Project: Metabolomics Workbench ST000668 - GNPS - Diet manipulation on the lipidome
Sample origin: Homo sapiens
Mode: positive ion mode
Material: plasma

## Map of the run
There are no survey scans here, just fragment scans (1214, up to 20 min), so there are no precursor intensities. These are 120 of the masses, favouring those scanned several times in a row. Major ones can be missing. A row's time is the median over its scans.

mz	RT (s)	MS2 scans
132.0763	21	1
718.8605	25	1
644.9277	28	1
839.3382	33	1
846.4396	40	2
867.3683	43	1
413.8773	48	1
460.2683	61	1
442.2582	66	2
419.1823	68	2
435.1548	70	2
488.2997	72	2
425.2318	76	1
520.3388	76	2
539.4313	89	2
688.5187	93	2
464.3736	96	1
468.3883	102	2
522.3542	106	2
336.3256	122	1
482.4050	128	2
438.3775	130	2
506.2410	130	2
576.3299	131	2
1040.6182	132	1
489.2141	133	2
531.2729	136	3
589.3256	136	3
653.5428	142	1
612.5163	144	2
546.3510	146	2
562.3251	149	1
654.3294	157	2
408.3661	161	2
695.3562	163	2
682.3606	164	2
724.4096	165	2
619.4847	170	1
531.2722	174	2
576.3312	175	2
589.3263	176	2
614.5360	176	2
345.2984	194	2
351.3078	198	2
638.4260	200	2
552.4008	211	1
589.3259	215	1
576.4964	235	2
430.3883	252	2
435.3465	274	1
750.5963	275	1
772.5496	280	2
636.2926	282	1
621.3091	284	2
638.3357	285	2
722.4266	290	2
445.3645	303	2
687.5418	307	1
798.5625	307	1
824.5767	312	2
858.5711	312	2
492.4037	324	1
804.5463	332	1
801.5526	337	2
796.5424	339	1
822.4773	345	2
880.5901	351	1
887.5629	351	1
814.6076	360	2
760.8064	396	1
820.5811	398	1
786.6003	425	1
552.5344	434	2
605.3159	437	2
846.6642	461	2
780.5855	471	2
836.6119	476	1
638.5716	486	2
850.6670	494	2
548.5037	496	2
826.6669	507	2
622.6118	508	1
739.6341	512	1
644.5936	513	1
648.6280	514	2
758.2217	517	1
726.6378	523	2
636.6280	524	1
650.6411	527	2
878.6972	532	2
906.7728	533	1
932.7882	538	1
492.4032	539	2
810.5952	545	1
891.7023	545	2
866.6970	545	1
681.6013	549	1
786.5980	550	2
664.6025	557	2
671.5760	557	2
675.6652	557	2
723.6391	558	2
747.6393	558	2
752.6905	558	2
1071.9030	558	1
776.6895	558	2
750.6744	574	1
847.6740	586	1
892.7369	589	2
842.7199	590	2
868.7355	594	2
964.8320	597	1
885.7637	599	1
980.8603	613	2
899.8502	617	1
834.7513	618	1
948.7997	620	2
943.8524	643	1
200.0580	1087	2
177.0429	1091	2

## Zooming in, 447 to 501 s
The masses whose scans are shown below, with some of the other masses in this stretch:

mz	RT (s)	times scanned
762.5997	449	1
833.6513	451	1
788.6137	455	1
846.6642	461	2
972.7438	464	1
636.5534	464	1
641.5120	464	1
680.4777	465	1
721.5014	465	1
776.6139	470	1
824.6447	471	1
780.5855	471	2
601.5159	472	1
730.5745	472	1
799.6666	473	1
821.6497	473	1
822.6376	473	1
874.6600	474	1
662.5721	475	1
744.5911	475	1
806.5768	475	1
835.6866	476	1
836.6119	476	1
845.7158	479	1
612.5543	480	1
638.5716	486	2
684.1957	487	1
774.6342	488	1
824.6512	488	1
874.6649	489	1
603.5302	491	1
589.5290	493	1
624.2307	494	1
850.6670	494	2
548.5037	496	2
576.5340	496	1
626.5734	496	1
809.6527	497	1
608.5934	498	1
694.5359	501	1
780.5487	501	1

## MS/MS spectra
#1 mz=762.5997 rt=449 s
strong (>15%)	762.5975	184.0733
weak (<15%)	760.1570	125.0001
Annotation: phosphatidylcholine; PC 34:0; C42H84NO8P; [M+H]+.
Annotated peaks:
m/z 184.0733 C5H15NO4P+
m/z 762.5975 C42H85NO8P+ precursor

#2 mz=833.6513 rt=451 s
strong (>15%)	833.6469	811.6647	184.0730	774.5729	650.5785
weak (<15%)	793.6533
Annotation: Ion formula C47H91N2NaO6P+; adduct and structure open. Estimated probability 0.95. Class: Sphingolipids.
Annotated peaks:
m/z 774.5729 C44H82NNaO6P+ (C3H9N lost)
m/z 833.6469 C47H91N2NaO6P+ precursor

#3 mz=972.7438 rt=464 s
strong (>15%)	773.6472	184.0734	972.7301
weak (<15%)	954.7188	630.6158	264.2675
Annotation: Best ion formula, uncertain: C56H103NNaO10+. Another ion of the same compound would help confirm this. Estimated probability 0.65.
Annotated peaks:
m/z 773.6472 C45H89O9+

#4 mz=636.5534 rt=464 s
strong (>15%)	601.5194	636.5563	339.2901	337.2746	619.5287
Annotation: DG 18:1_18:2, C39H70O5, [M+NH4]+; diacylglycerol by its class-specific fragments. Double-bond positions are not determined.
Annotated peaks:
m/z 337.2746 C21H37O3+
m/z 339.2901 C21H39O3+
m/z 601.5194 C39H69O4+ (H2O + NH3 lost)
m/z 619.5287 C39H71O5+ (NH3 lost)
m/z 636.5563 C39H74NO5+ precursor

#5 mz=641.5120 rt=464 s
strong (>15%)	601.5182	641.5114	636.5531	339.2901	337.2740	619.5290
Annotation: Elutes with scan 4, and together they fit one molecule, C39H70O5, as [M+NH4]+ there and [M+Na]+ here. So this ion is probably C39H70NaO5+.
Annotated peaks:
m/z 337.2740 C21H37O3+
m/z 339.2901 C21H39O3+
m/z 641.5114 C39H70NaO5+ precursor

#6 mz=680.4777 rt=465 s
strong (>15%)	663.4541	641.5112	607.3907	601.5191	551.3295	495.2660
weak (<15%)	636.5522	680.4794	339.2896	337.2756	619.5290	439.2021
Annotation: Best ion formula, uncertain: C42H67NO4P+. Estimated probability 0.83. Class: Organic phosphoric acids and derivatives.
Annotated peaks:
m/z 495.2660 C30H40O4P+
m/z 551.3295 C34H48O4P+
m/z 601.5191 C42H67NO+•
m/z 607.3907 C38H56O4P+ (C4H11N lost)
m/z 663.4541 C42H64O4P+ (NH3 lost)
m/z 680.4794 C42H67NO4P+ precursor

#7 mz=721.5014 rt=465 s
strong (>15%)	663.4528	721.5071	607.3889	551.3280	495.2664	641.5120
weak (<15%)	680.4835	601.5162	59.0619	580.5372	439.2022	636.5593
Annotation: Best ion formula, uncertain: C44H70N2O4P+. Another ion of the same compound would help confirm this. Estimated probability 0.63.
Annotated peaks:
m/z 439.2022 C26H32O4P+
m/z 495.2664 C30H40O4P+
m/z 551.3280 C34H48O4P+
m/z 607.3889 C38H56O4P+
m/z 663.4528 C42H64O4P+ (C2H6N2 lost)
m/z 680.4835 C42H67NO4P+ (C2H3N lost)
m/z 721.5071 C44H70N2O4P+ precursor

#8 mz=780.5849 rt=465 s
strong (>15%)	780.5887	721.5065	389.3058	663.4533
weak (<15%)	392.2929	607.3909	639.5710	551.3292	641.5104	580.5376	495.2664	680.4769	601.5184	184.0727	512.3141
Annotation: Best ion formula, uncertain: C45H83NO7P+.

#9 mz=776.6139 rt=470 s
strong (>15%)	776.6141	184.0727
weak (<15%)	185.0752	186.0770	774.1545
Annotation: [M+H]+ of PC 35:0, C43H86NO8P (rule-based lipid annotation).
Annotated peaks:
m/z 184.0727 C5H15NO4P+
m/z 776.6141 C43H87NO8P+ precursor

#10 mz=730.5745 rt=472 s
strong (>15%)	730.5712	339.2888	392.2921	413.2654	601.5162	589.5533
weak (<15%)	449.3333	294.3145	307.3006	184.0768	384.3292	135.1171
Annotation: Ion formula C41H81NO7P+; adduct and structure open. Estimated probability 0.99. Class: Glycerophospholipids.
Annotated peaks:
m/z 184.0768 C12H10NO+
m/z 294.3145 C20H40N+
m/z 307.3006 C21H39O+
m/z 339.2888 C21H39O3+
m/z 413.2654 C19H42O7P+
m/z 589.5533 C39H73O3+
m/z 601.5162 C39H69O4+
m/z 730.5712 C41H81NO7P+ precursor

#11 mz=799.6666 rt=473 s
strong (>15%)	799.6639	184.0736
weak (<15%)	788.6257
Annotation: Likely formula C46H91N2O6P ([M+H]+, ion C46H92N2O6P+). Estimated probability 0.83. Class: Sphingolipids.
Annotated peaks:
m/z 184.0736 C5H15NO4P+
m/z 799.6639 C46H92N2O6P+ precursor

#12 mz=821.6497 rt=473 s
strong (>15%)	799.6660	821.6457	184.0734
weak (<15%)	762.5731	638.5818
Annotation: Comes out with scan 11, and the two masses fit one molecule, C46H91N2O6P, as [M+H]+ there and [M+Na]+ here. The ion is then C46H91N2NaO6P+.

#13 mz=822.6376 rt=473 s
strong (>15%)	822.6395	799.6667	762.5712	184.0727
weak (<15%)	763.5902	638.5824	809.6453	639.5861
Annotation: Best ion formula, uncertain: C48H89NO7P+. This scan alone may not settle the call.

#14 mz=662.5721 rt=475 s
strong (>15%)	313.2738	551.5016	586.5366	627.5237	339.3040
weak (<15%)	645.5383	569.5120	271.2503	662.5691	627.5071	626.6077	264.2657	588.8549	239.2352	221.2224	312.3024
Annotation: Ion formula C41H76NO5+; adduct and structure open. Estimated probability 0.92. Class: Glycerolipids.
Annotated peaks:
m/z 239.2352 C16H31O+
m/z 313.2738 C19H37O3+
m/z 339.3040 C25H39+
m/z 551.5016 C35H67O4+
m/z 569.5120 C35H69O5+ (C6H7N lost)
m/z 586.5366 C35H72NO5+ (C6H4 lost)
m/z 662.5691 C41H76NO5+ precursor

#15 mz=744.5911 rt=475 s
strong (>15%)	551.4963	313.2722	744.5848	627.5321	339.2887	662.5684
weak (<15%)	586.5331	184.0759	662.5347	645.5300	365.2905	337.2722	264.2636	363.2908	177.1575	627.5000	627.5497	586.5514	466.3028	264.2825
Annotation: Candidate ion formulas, none certain: C42H83NO7P+, score 0.62. The first would be C42H82NO7P as [M+H]+. Under C42H83NO7P+: fragments: 627.5497 C38H76O4P+, 627.5321 C41H71O4+, 586.5331 C35H73NO3P+, 363.2908 C23H39O3+, 339.2887 C21H39O3+, 337.2722 C21H37O3+, 313.2722 C19H37O3+, 184.0759 C12H10NO+. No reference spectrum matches.

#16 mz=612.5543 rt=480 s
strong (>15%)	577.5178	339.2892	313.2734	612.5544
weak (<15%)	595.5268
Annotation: Lipid: DG 16:0_18:1 (C37H70O5, [M+NH4]+). Double-bond positions are not determined.
Annotated peaks:
m/z 313.2734 C19H37O3+
m/z 339.2892 C21H39O3+
m/z 577.5178 C37H69O4+ (H2O + NH3 lost)
m/z 595.5268 C37H71O5+ (NH3 lost)
m/z 612.5544 C37H74NO5+ precursor

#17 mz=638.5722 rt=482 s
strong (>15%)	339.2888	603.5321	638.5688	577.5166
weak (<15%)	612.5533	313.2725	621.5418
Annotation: diacylglycerol; DG 18:1_18:1; C39H72O5; [M+NH4]+. Double-bond positions are not determined.
Annotated peaks:
m/z 313.2725 C19H37O3+
m/z 339.2888 C21H39O3+
m/z 577.5166 C37H69O4+ (C2H7NO lost)
m/z 603.5321 C39H71O4+ (H2O + NH3 lost)
m/z 612.5533 C37H74NO5+ (C2H2 lost)
m/z 621.5418 C39H73O5+ (NH3 lost)
m/z 638.5688 C39H76NO5+ precursor

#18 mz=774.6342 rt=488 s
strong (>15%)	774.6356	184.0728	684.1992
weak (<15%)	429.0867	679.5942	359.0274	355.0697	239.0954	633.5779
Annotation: Lipid: PC O-36:1 (C44H88NO7P, [M+H]+).
Annotated peaks:
m/z 184.0728 C5H15NO4P+
m/z 774.6356 C44H89NO7P+ precursor

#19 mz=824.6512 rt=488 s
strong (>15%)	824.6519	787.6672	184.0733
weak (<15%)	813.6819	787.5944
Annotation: Lipid: PC O-40:4 (C48H90NO7P, [M+H]+).
Annotated peaks:
m/z 184.0733 C5H15NO4P+
m/z 824.6519 C48H91NO7P+ precursor

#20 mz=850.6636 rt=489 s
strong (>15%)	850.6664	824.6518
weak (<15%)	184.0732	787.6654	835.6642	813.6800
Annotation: Level 3: PC O-42:5 | C50H92NO7P | [M+H]+. Sum composition; the individual chains are not resolved.
Annotated peaks:
m/z 184.0732 C5H15NO4P+
m/z 824.6518 C48H91NO7P+ (C2H2 lost)
m/z 850.6664 C50H93NO7P+ precursor

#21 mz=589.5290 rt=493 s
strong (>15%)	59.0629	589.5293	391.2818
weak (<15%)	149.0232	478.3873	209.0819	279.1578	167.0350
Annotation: Ion formula C37H69N2O3+; adduct and structure open. Another ion of the same compound would help confirm this. Much of the strong signal is not assigned to this ion.

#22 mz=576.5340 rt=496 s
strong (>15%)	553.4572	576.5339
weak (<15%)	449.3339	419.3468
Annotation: Best ion formula, uncertain: C37H70NO3+. This scan alone may not settle the call. Much of the strong signal is not assigned to this ion.

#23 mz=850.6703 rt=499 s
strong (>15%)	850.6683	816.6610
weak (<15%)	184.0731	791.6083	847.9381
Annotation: Level 3: PC O-42:5 | C50H92NO7P | [M+H]+. Only the total of carbons and double bonds is known.
Annotated peaks:
m/z 184.0731 C5H15NO4P+
m/z 850.6683 C50H93NO7P+ precursor

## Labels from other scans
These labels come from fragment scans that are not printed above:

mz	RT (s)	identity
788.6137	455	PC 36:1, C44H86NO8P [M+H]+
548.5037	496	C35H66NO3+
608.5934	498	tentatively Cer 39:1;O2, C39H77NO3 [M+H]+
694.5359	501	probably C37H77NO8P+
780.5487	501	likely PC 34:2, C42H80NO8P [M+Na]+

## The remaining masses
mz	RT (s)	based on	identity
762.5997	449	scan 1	PC 34:0, C42H84NO8P [M+H]+
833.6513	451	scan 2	C47H91N2NaO6P+
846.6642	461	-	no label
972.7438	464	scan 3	tentatively C56H103NNaO10+
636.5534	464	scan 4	DG 18:1_18:2, C39H70O5 [M+NH4]+
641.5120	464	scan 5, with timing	probably [M+Na]+ of the molecule that gives 636.5534 (DG 18:1_18:2)
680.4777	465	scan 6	tentatively C42H67NO4P+
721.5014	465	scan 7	tentatively C44H70N2O4P+
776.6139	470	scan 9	PC 35:0, C43H86NO8P [M+H]+
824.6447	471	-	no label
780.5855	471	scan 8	tentatively C45H83NO7P+
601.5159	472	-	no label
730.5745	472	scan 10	C41H81NO7P+
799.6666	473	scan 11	probably C46H91N2O6P [M+H]+
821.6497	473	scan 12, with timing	probably [M+Na]+ of the molecule that gives 799.6666 (C46H91N2O6P)
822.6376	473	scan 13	tentatively C48H89NO7P+
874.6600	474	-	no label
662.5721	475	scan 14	C41H76NO5+
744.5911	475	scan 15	no label
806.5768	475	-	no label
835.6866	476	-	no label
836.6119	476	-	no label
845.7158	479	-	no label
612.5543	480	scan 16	DG 16:0_18:1, C37H70O5 [M+NH4]+
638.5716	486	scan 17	DG 18:1_18:1, C39H72O5 [M+NH4]+
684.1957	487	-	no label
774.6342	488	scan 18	PC O-36:1, C44H88NO7P [M+H]+
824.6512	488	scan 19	PC O-40:4, C48H90NO7P [M+H]+
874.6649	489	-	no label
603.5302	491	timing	probably [M+H-H2O]+ of the molecule that gives 638.5716 (DG 18:1_18:1)
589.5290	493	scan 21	probably C37H69N2O3+ (the spectrum may be mixed)
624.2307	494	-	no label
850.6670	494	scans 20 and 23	PC O-42:5, C50H92NO7P [M+H]+
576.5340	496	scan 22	tentatively C37H70NO3+ (the spectrum may be mixed)
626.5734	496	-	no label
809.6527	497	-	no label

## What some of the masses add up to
- At 464 s, 2 masses probably come from one molecule, DG 18:1_18:2 (C39H70O5): 636.5534 [M+NH4]+ and 641.5120 [M+Na]+.
- At 473 s, 2 masses probably come from one molecule, C46H91N2O6P: 799.6666 [M+H]+ and 821.6497 [M+Na]+.
- At 486 s, 2 masses probably come from one molecule, DG 18:1_18:1 (C39H72O5): 638.5716 [M+NH4]+ and 603.5302 [M+H-H2O]+.